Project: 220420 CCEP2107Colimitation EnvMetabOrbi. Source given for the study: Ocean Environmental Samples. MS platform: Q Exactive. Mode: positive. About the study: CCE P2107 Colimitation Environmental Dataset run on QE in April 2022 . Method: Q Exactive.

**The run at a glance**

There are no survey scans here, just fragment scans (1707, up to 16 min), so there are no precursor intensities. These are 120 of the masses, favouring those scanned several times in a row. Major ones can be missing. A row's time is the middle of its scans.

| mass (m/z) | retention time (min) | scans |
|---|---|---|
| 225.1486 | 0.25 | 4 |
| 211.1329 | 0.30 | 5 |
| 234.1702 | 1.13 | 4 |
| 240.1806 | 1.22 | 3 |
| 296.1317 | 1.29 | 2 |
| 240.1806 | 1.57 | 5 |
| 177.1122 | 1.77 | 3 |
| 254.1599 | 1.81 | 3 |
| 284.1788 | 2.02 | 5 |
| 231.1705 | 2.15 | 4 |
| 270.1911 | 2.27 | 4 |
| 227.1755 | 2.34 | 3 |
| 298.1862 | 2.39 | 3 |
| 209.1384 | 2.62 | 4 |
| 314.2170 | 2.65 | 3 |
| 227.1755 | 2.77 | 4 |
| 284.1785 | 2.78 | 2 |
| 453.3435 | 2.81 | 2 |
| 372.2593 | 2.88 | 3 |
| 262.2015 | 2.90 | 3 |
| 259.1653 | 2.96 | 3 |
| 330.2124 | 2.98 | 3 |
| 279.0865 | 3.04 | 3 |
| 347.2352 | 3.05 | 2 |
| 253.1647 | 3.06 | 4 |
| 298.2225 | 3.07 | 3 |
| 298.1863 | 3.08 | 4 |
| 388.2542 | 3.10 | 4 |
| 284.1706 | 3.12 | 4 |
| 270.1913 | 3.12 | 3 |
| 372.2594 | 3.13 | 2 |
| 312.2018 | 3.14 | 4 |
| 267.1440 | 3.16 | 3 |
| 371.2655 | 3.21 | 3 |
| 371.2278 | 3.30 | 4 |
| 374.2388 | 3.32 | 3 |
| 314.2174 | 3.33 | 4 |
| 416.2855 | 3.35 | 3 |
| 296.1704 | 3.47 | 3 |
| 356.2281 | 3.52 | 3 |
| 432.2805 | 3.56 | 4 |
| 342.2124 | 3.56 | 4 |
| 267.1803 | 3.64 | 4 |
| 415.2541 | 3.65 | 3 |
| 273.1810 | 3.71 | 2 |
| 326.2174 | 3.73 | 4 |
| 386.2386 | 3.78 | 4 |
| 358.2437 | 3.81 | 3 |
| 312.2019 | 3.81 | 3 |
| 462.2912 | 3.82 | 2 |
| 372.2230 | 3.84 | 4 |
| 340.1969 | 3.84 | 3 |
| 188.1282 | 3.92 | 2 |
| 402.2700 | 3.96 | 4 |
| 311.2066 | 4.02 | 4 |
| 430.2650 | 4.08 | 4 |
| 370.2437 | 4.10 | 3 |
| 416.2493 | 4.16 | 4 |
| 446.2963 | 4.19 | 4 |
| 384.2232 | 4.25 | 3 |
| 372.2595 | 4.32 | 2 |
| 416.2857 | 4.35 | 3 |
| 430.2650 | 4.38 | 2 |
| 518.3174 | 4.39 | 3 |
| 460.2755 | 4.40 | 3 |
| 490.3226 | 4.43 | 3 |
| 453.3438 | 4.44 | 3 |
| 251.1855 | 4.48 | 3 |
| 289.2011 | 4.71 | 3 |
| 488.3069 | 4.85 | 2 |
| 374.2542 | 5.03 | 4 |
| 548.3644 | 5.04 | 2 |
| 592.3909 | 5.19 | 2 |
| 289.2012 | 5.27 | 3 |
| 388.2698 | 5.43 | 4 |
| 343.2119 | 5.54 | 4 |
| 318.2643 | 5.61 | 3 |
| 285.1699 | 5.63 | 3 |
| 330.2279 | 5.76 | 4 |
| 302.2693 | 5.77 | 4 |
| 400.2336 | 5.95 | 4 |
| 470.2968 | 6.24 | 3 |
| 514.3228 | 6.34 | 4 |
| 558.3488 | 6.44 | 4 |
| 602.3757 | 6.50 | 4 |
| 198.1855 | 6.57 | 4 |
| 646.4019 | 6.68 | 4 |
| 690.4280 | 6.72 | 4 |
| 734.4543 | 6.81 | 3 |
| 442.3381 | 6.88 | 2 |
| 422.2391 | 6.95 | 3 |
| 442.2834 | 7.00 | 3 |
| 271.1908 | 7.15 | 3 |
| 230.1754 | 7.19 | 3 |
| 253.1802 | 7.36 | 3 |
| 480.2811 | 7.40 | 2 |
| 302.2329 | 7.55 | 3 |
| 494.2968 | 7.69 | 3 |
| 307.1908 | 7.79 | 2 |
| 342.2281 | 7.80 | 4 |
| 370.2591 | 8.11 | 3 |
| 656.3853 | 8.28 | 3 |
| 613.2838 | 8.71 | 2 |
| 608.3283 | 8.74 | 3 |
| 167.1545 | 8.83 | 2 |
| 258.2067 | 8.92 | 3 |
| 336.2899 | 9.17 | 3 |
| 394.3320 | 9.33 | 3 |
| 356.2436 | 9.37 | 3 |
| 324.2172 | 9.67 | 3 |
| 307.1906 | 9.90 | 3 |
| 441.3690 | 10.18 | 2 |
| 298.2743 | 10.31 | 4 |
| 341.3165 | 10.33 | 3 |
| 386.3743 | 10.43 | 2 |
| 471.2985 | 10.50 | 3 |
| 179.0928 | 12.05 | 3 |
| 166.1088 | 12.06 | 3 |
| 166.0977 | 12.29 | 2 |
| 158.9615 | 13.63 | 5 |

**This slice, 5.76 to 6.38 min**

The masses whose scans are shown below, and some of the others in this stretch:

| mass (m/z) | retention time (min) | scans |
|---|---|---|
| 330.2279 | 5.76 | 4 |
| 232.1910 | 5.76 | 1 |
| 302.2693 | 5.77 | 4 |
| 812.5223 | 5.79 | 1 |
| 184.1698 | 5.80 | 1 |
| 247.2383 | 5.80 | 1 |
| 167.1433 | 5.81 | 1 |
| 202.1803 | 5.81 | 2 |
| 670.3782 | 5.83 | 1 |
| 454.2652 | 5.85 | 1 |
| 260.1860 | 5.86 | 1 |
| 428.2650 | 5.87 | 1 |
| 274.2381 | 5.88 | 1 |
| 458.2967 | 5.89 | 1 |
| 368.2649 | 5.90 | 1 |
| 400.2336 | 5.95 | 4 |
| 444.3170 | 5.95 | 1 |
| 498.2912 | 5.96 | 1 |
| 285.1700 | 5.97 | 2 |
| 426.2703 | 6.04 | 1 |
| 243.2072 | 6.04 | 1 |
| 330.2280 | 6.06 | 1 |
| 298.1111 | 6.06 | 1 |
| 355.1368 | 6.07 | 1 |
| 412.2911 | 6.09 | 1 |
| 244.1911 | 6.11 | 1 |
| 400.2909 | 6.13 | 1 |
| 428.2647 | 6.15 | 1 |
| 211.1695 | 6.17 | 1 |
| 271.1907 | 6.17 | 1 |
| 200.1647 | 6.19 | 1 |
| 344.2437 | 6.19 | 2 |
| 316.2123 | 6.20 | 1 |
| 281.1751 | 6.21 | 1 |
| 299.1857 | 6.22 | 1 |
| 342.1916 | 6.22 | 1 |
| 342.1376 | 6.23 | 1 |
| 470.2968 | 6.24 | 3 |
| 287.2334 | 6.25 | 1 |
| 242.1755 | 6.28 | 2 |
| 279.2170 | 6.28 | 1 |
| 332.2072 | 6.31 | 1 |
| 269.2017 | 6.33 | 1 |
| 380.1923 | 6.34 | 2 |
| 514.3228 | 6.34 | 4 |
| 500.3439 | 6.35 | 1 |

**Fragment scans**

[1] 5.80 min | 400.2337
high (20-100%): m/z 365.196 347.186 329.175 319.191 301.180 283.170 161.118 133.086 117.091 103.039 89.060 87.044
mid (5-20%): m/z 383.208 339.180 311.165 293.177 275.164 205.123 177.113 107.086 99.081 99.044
Ion C20H34NO7+, likely [M+NH4]+ of C20H30O7; structure open. Confidence 0.93.
Assigned peaks:
383.208: C20H31O7+ (NH3 lost)
365.196: C20H29O6+ (H2O + NH3 lost)
347.186: C20H27O5+ (2 H2O + NH3 lost)
339.180: C18H27O6+ (C2H7NO lost)
329.175: C20H25O4+
319.191: C19H27O4+
311.165: C20H23O3+
301.180: C19H25O3+
283.170: C19H23O2+
275.164: C17H23O3+
205.123: C13H17O2+
177.113: C8H17O4+
161.118: C8H17O3+
117.091: C6H13O2+
107.086: C8H11+
103.039: C4H7O3+
99.081: C6H11O+
99.044: C5H7O2+
89.060: C4H9O2+
87.044: C4H7O2+

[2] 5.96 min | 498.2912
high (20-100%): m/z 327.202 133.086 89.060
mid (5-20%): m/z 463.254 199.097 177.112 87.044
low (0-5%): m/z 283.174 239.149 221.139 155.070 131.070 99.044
Ion formula probably C22H44NO11+. Another ion of the same compound would help confirm this. Confidence 0.86.
Assigned peaks:
463.254: C22H39O10+ (H2O + NH3 lost)
327.202: C14H31O8+
199.097: C10H15O4+
177.112: C8H17O4+
89.060: C4H9O2+
87.044: C4H7O2+

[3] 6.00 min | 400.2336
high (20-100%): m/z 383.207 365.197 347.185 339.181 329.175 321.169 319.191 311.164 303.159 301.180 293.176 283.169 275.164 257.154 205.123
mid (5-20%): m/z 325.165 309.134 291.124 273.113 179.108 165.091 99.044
Ion C20H34NO7+, likely [M+NH4]+ of C20H30O7; structure open. Confidence 0.93.
Assigned peaks:
383.207: C20H31O7+ (NH3 lost)
365.197: C20H29O6+ (H2O + NH3 lost)
347.185: C20H27O5+ (2 H2O + NH3 lost)
339.181: C18H27O6+ (C2H7NO lost)
329.175: C20H25O4+
325.165: C17H25O6+ (C3H9NO lost)
321.169: C18H25O5+
319.191: C19H27O4+
311.164: C20H23O3+
303.159: C18H23O4+
301.180: C19H25O3+
283.169: C19H23O2+
275.164: C17H23O3+
257.154: C17H21O2+
205.123: C13H17O2+
179.108: C11H15O2+
165.091: C10H13O2+
99.044: C5H7O2+

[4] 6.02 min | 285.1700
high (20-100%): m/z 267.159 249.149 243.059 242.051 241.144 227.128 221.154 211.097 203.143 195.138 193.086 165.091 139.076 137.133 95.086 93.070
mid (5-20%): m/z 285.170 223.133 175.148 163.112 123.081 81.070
Composition C15H25O5+; not identified further. Confidence 1.00.
Assigned peaks:
285.170: C15H25O5+ (precursor)
267.159: C15H23O4+ (H2O lost)
249.149: C15H21O3+ (2 H2O lost)
241.144: C13H21O4+ (C2H4O lost)
227.128: C12H19O4+ (C3H6O lost)
223.133: C13H19O3+ (C2H6O2 lost)
221.154: C14H21O2+ (CH2O2 + H2O lost)
211.097: C11H15O4+ (C4H10O lost)
203.143: C14H19O+
195.138: C12H19O2+ (C3H6O3 lost)
175.148: C13H19+
165.091: C10H13O2+
163.112: C11H15O+
139.076: C8H11O2+
137.133: C10H17+
123.081: C8H11O+
95.086: C7H11+
93.070: C7H9+
81.070: C6H9+

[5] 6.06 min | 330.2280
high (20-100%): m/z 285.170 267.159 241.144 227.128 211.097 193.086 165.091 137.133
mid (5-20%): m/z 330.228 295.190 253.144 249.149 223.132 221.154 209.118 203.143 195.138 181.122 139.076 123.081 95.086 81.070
Ion C17H32NO5+, likely [M+NH4]+ of C17H28O5; structure open. Confidence 0.77.
Assigned peaks:
330.228: C17H32NO5+ (precursor)
295.190: C17H27O4+ (H2O + NH3 lost)
285.170: C15H25O5+ (C2H7N lost)
267.159: C15H23O4+
253.144: C14H21O4+
249.149: C15H21O3+
241.144: C13H21O4+ (C4H11NO lost)
227.128: C12H19O4+
221.154: C14H21O2+
203.143: C14H19O+
195.138: C12H19O2+
181.122: C11H17O2+
165.091: C10H13O2+
139.076: C8H11O2+
137.133: C10H17+
123.081: C8H11O+
95.086: C7H11+
81.070: C6H9+

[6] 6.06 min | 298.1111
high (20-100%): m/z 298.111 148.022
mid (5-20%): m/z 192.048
Ion C14H20NO4S+, likely [M+H]+ of C14H19NO4S; structure open. Confidence 0.86.
Assigned peaks:
298.111: C14H20NO4S+ (precursor)
192.048: C10H10NOS+
148.022: C8H6NS+
Structure candidates for C14H19NO4S [M+H]+, most likely first:
OCCOCCOCCOCc1nc2ccccc2s1 (in silico), p=0.22
other, p=0.78

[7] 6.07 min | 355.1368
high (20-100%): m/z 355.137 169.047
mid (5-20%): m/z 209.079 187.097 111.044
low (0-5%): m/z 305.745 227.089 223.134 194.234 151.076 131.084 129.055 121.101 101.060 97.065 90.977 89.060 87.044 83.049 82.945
Tentatively 6-[2-(5-carboxypentanoyloxy)propoxy]-6-oxohexanoic acid, CC(COC(=O)CCCCC(=O)O)OC(=O)CCCCC(=O)O (C15H24O8, [M+Na]+). Confidence 0.50.
Assigned peaks:
355.137: C15H24NaO8+ (precursor)
227.089: C9H16NaO5+
209.079: C9H14NaO4+
187.097: C9H15O4+
169.047: C6H10NaO4+
129.055: C6H9O3+
111.044: C6H7O2+
101.060: C5H9O2+
87.044: C4H7O2+
83.049: C5H7O+
Structure candidates for C15H24O8 [M+Na]+, most likely first:
6-[2-(5-carboxypentanoyloxy)propoxy]-6-oxohexanoic acid, CC(COC(=O)CCCCC(=O)O)OC(=O)CCCCC(=O)O, p=0.50
6-[3-(5-carboxypentanoyloxy)propoxy]-6-oxohexanoic acid, O=C(O)CCCCC(=O)OCCCOC(=O)CCCCC(=O)O, p=0.08
6-[1-(5-carboxypentanoyloxy)propoxy]-6-oxohexanoic acid, CCC(OC(=O)CCCCC(=O)O)OC(=O)CCCCC(=O)O, p=0.04
other, p=0.38

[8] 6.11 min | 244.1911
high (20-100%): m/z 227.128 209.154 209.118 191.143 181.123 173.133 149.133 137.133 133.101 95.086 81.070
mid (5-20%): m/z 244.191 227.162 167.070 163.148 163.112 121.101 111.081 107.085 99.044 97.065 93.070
Ion C13H26NO3+, likely [M+NH4]+ of C13H22O3; structure open. Confidence 0.88.
Assigned peaks:
244.191: C13H26NO3+ (precursor)
209.154: C13H21O2+ (H2O + NH3 lost)
191.143: C13H19O+ (2 H2O + NH3 lost)
181.123: C11H17O2+
173.133: C13H17+
163.148: C12H19+
163.112: C11H15O+
149.133: C11H17+
137.133: C10H17+
121.101: C9H13+
111.081: C7H11O+
107.085: C8H11+
99.044: C5H7O2+
97.065: C6H9O+
95.086: C7H11+
93.070: C7H9+
81.070: C6H9+
Structure candidates for C13H22O3 [M+NH4]+, most likely first:
tridecane-2,7,12-trione, CC(=O)CCCCC(=O)CCCCC(C)=O, p=0.27
other, p=0.73

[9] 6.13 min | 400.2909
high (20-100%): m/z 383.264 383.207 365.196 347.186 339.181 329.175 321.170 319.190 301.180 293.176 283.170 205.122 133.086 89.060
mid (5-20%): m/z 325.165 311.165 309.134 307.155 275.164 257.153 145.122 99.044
Ion formula probably C18H42NO8+. Another ion of the same compound would help confirm this. Some main peaks are unassigned, so the spectrum may be mixed.

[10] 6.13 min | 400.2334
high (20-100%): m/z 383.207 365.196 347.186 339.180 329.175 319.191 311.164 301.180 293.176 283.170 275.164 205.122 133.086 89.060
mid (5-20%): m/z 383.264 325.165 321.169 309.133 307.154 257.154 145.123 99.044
Ion C20H34NO7+, likely [M+NH4]+ of C20H30O7; structure open. Confidence 0.93.
Assigned peaks:
383.207: C20H31O7+ (NH3 lost)
365.196: C20H29O6+ (H2O + NH3 lost)
347.186: C20H27O5+ (2 H2O + NH3 lost)
339.180: C18H27O6+ (C2H7NO lost)
329.175: C20H25O4+
325.165: C17H25O6+ (C3H9NO lost)
321.169: C18H25O5+
319.191: C19H27O4+
311.164: C20H23O3+
307.154: C17H23O5+
301.180: C19H25O3+
293.176: C17H25O4+
283.170: C19H23O2+
275.164: C17H23O3+
257.154: C17H21O2+
205.122: C13H17O2+
145.123: C8H17O2+
99.044: C5H7O2+
89.060: C4H9O2+

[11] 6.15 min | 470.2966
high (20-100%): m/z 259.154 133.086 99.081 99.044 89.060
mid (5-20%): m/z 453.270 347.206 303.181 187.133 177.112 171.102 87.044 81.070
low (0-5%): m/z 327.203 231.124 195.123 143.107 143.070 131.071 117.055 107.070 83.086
Ion C21H44NO10+, likely [M+NH4]+ of C21H40O10; structure open. Confidence 0.95.
Assigned peaks:
453.270: C21H41O10+ (NH3 lost)
187.133: C10H19O3+
177.112: C8H17O4+
171.102: C9H15O3+
143.070: C7H11O3+
99.081: C6H11O+
99.044: C5H7O2+
89.060: C4H9O2+
87.044: C4H7O2+
81.070: C6H9+

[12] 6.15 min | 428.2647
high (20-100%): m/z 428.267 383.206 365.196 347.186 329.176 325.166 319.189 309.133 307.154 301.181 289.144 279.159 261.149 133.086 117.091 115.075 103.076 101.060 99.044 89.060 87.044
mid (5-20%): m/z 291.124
Ion C22H38NO7+, likely [M+NH4]+ of C22H34O7; structure open. Confidence 0.74.
Assigned peaks:
428.267: C22H38NO7+ (precursor)
383.206: C20H31O7+ (C2H7N lost)
365.196: C20H29O6+
347.186: C20H27O5+
329.176: C20H25O4+
325.166: C17H25O6+
301.181: C19H25O3+
279.159: C16H23O4+
117.091: C6H13O2+
115.075: C6H11O2+
103.076: C5H11O2+
101.060: C5H9O2+
99.044: C5H7O2+
89.060: C4H9O2+
87.044: C4H7O2+

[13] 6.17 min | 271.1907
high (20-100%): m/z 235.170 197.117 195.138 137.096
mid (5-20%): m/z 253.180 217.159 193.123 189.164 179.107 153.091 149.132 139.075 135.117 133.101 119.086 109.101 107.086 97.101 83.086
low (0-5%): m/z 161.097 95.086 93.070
Ion C15H27O4+, likely [M+H]+ of C15H26O4; structure open. Confidence 0.95.
Assigned peaks:
253.180: C15H25O3+ (H2O lost)
235.170: C15H23O2+ (2 H2O lost)
217.159: C15H21O+ (3 H2O lost)
197.117: C11H17O3+ (C4H10O lost)
195.138: C12H19O2+ (C3H8O2 lost)
193.123: C12H17O2+
189.164: C14H21+
153.091: C9H13O2+
149.132: C11H17+
139.075: C8H11O2+
137.096: C9H13O+
135.117: C10H15+
119.086: C9H11+
109.101: C8H13+
107.086: C8H11+
97.101: C7H13+
95.086: C7H11+
93.070: C7H9+
83.086: C6H11+

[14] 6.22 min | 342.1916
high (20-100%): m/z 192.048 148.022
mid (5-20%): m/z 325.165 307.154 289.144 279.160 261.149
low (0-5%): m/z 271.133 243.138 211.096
Ion formula probably C17H28NO6+. Some main peaks are unassigned, so the spectrum may be mixed.

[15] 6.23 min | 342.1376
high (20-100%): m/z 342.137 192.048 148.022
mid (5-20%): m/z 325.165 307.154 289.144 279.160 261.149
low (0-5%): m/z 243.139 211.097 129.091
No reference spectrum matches. Ranked ion formulas (unconfirmed): C16H24NO5S+ 0.54. If C16H24NO5S+: fragments: 279.160 C16H23O4+, 261.149 C16H21O3+, 192.048 C10H10NOS+, 148.022 C8H6NS+.

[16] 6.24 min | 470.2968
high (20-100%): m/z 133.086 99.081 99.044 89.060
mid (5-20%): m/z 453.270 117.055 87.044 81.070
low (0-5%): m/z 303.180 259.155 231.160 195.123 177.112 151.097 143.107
Ion C21H44NO10+, likely [M+NH4]+ of C21H40O10; structure open. Confidence 0.89.
Assigned peaks:
453.270: C21H41O10+ (NH3 lost)
177.112: C8H17O4+
143.107: C8H15O2+
117.055: C5H9O3+
99.081: C6H11O+
99.044: C5H7O2+
89.060: C4H9O2+
87.044: C4H7O2+
81.070: C6H9+

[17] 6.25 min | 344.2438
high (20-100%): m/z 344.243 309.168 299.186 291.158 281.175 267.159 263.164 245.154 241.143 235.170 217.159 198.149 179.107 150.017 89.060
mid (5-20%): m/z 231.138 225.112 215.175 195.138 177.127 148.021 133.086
Composition C18H34NO5+; not identified further. Confidence 0.98.
Assigned peaks:
344.243: C18H34NO5+ (precursor)
299.186: C16H27O5+ (C2H7N lost)
281.175: C16H25O4+
267.159: C15H23O4+
263.164: C16H23O3+
245.154: C16H21O2+
241.143: C13H21O4+
235.170: C15H23O2+
231.138: C15H19O2+
217.159: C15H21O+
198.149: C11H20NO2+
195.138: C12H19O2+
179.107: C11H15O2+
177.127: C12H17O+

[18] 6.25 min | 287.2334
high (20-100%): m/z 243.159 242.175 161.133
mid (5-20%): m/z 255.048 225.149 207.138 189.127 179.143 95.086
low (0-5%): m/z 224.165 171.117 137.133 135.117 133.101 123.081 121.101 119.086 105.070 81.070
Ion formula probably C15H31N2O3+. This spectrum alone may not be enough to confirm it.

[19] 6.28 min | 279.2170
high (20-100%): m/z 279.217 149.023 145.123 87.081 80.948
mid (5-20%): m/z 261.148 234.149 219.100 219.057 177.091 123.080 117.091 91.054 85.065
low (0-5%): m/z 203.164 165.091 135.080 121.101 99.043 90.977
Ion C14H31O5+, likely [M+H]+ of C14H30O5; structure open.

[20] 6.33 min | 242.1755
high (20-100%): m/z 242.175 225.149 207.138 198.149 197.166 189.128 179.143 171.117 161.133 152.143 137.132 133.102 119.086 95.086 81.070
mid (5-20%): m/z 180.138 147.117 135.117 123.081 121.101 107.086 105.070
Composition C13H24NO3+; not identified further. Confidence 0.99.
Assigned peaks:
242.175: C13H24NO3+ (precursor)
225.149: C13H21O3+ (NH3 lost)
207.138: C13H19O2+ (H2O + NH3 lost)
198.149: C11H20NO2+ (C2H4O lost)
189.128: C13H17O+ (2 H2O + NH3 lost)
180.138: C11H18NO+ (C2H6O2 lost)
179.143: C12H19O+ (CH5NO2 lost)
171.117: C13H15+
161.133: C12H17+
152.143: C10H18N+ (C3H6O3 lost)
147.117: C11H15+
137.132: C10H17+
135.117: C10H15+
123.081: C8H11O+
121.101: C9H13+
119.086: C9H11+
107.086: C8H11+
105.070: C8H9+
95.086: C7H11+
81.070: C6H9+

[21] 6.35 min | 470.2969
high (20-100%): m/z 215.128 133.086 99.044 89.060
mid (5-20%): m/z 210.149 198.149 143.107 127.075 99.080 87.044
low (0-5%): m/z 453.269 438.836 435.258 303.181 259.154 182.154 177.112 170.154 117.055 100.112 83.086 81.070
Ion C21H44NO10+, likely [M+NH4]+ of C21H40O10; structure open. Confidence 0.86.
Assigned peaks:
215.128: C11H19O4+
210.149: C12H20NO2+
198.149: C11H20NO2+
143.107: C8H15O2+
127.075: C7H11O2+
99.080: C6H11O+
99.044: C5H7O2+
89.060: C4H9O2+
87.044: C4H7O2+
81.070: C6H9+

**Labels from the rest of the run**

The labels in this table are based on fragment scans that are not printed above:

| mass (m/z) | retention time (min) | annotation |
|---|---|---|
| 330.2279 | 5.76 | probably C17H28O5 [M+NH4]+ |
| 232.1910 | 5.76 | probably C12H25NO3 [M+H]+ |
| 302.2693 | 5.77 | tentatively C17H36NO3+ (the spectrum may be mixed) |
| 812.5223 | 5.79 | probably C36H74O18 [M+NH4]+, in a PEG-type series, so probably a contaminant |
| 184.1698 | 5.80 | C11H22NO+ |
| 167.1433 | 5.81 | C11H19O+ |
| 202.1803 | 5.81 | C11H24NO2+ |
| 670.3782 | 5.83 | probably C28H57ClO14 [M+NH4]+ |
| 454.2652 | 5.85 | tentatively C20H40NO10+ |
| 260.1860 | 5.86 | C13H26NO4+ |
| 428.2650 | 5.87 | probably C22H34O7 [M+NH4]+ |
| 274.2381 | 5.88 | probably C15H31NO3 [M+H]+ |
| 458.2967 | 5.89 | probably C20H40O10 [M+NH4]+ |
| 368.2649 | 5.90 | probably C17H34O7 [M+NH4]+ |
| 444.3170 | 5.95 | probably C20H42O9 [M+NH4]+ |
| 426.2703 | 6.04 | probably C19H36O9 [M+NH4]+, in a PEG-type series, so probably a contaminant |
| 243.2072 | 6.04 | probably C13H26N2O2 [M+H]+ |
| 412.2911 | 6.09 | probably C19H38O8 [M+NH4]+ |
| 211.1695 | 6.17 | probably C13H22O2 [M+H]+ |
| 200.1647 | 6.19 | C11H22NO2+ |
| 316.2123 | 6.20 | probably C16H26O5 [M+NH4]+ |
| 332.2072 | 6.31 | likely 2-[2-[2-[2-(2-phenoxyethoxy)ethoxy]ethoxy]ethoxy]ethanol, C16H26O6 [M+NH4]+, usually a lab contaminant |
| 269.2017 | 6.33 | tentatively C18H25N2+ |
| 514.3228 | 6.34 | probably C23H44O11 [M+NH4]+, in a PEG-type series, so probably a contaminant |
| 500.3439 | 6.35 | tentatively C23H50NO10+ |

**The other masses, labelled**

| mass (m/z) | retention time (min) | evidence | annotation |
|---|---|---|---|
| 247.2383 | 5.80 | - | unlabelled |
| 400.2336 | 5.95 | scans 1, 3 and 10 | probably C20H30O7 [M+NH4]+ |
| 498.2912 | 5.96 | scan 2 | tentatively C22H44NO11+ |
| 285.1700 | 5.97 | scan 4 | C15H25O5+ |
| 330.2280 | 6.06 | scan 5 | probably C17H28O5 [M+NH4]+ |
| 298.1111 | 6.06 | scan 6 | probably C14H19NO4S [M+H]+ |
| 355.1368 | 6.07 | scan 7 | tentatively 6-[2-(5-carboxypentanoyloxy)propoxy]-6-oxohexanoic acid, C15H24O8 [M+Na]+, usually a lab contaminant |
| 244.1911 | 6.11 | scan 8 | probably C13H22O3 [M+NH4]+ |
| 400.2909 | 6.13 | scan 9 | tentatively C18H42NO8+ (the spectrum may be mixed) |
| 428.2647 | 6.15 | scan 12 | probably C22H34O7 [M+NH4]+ |
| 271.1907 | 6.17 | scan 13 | probably C15H26O4 [M+H]+ |
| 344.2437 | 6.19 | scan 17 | C18H34NO5+ |
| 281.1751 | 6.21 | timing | probably [M+H-H2O]+ of the molecule that gives 316.2123 (C16H26O5) |
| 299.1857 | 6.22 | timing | probably [M+H]+ of the molecule that gives 316.2123 (C16H26O5) |
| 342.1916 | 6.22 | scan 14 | tentatively C17H28NO6+ (the spectrum may be mixed) |
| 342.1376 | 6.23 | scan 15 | unlabelled |
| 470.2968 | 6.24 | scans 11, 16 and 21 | probably C21H40O10 [M+NH4]+, in a PEG-type series, so probably a contaminant |
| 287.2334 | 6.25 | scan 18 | tentatively C15H31N2O3+ |
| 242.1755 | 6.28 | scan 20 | C13H24NO3+ |
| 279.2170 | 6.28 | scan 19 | probably C14H30O5 [M+H]+ |
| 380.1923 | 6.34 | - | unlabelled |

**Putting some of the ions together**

- At 6.20 min, 3 masses probably come from one molecule, C16H26O5: 316.2123 [M+NH4]+, 299.1857 [M+H]+ and 281.1751 [M+H-H2O]+.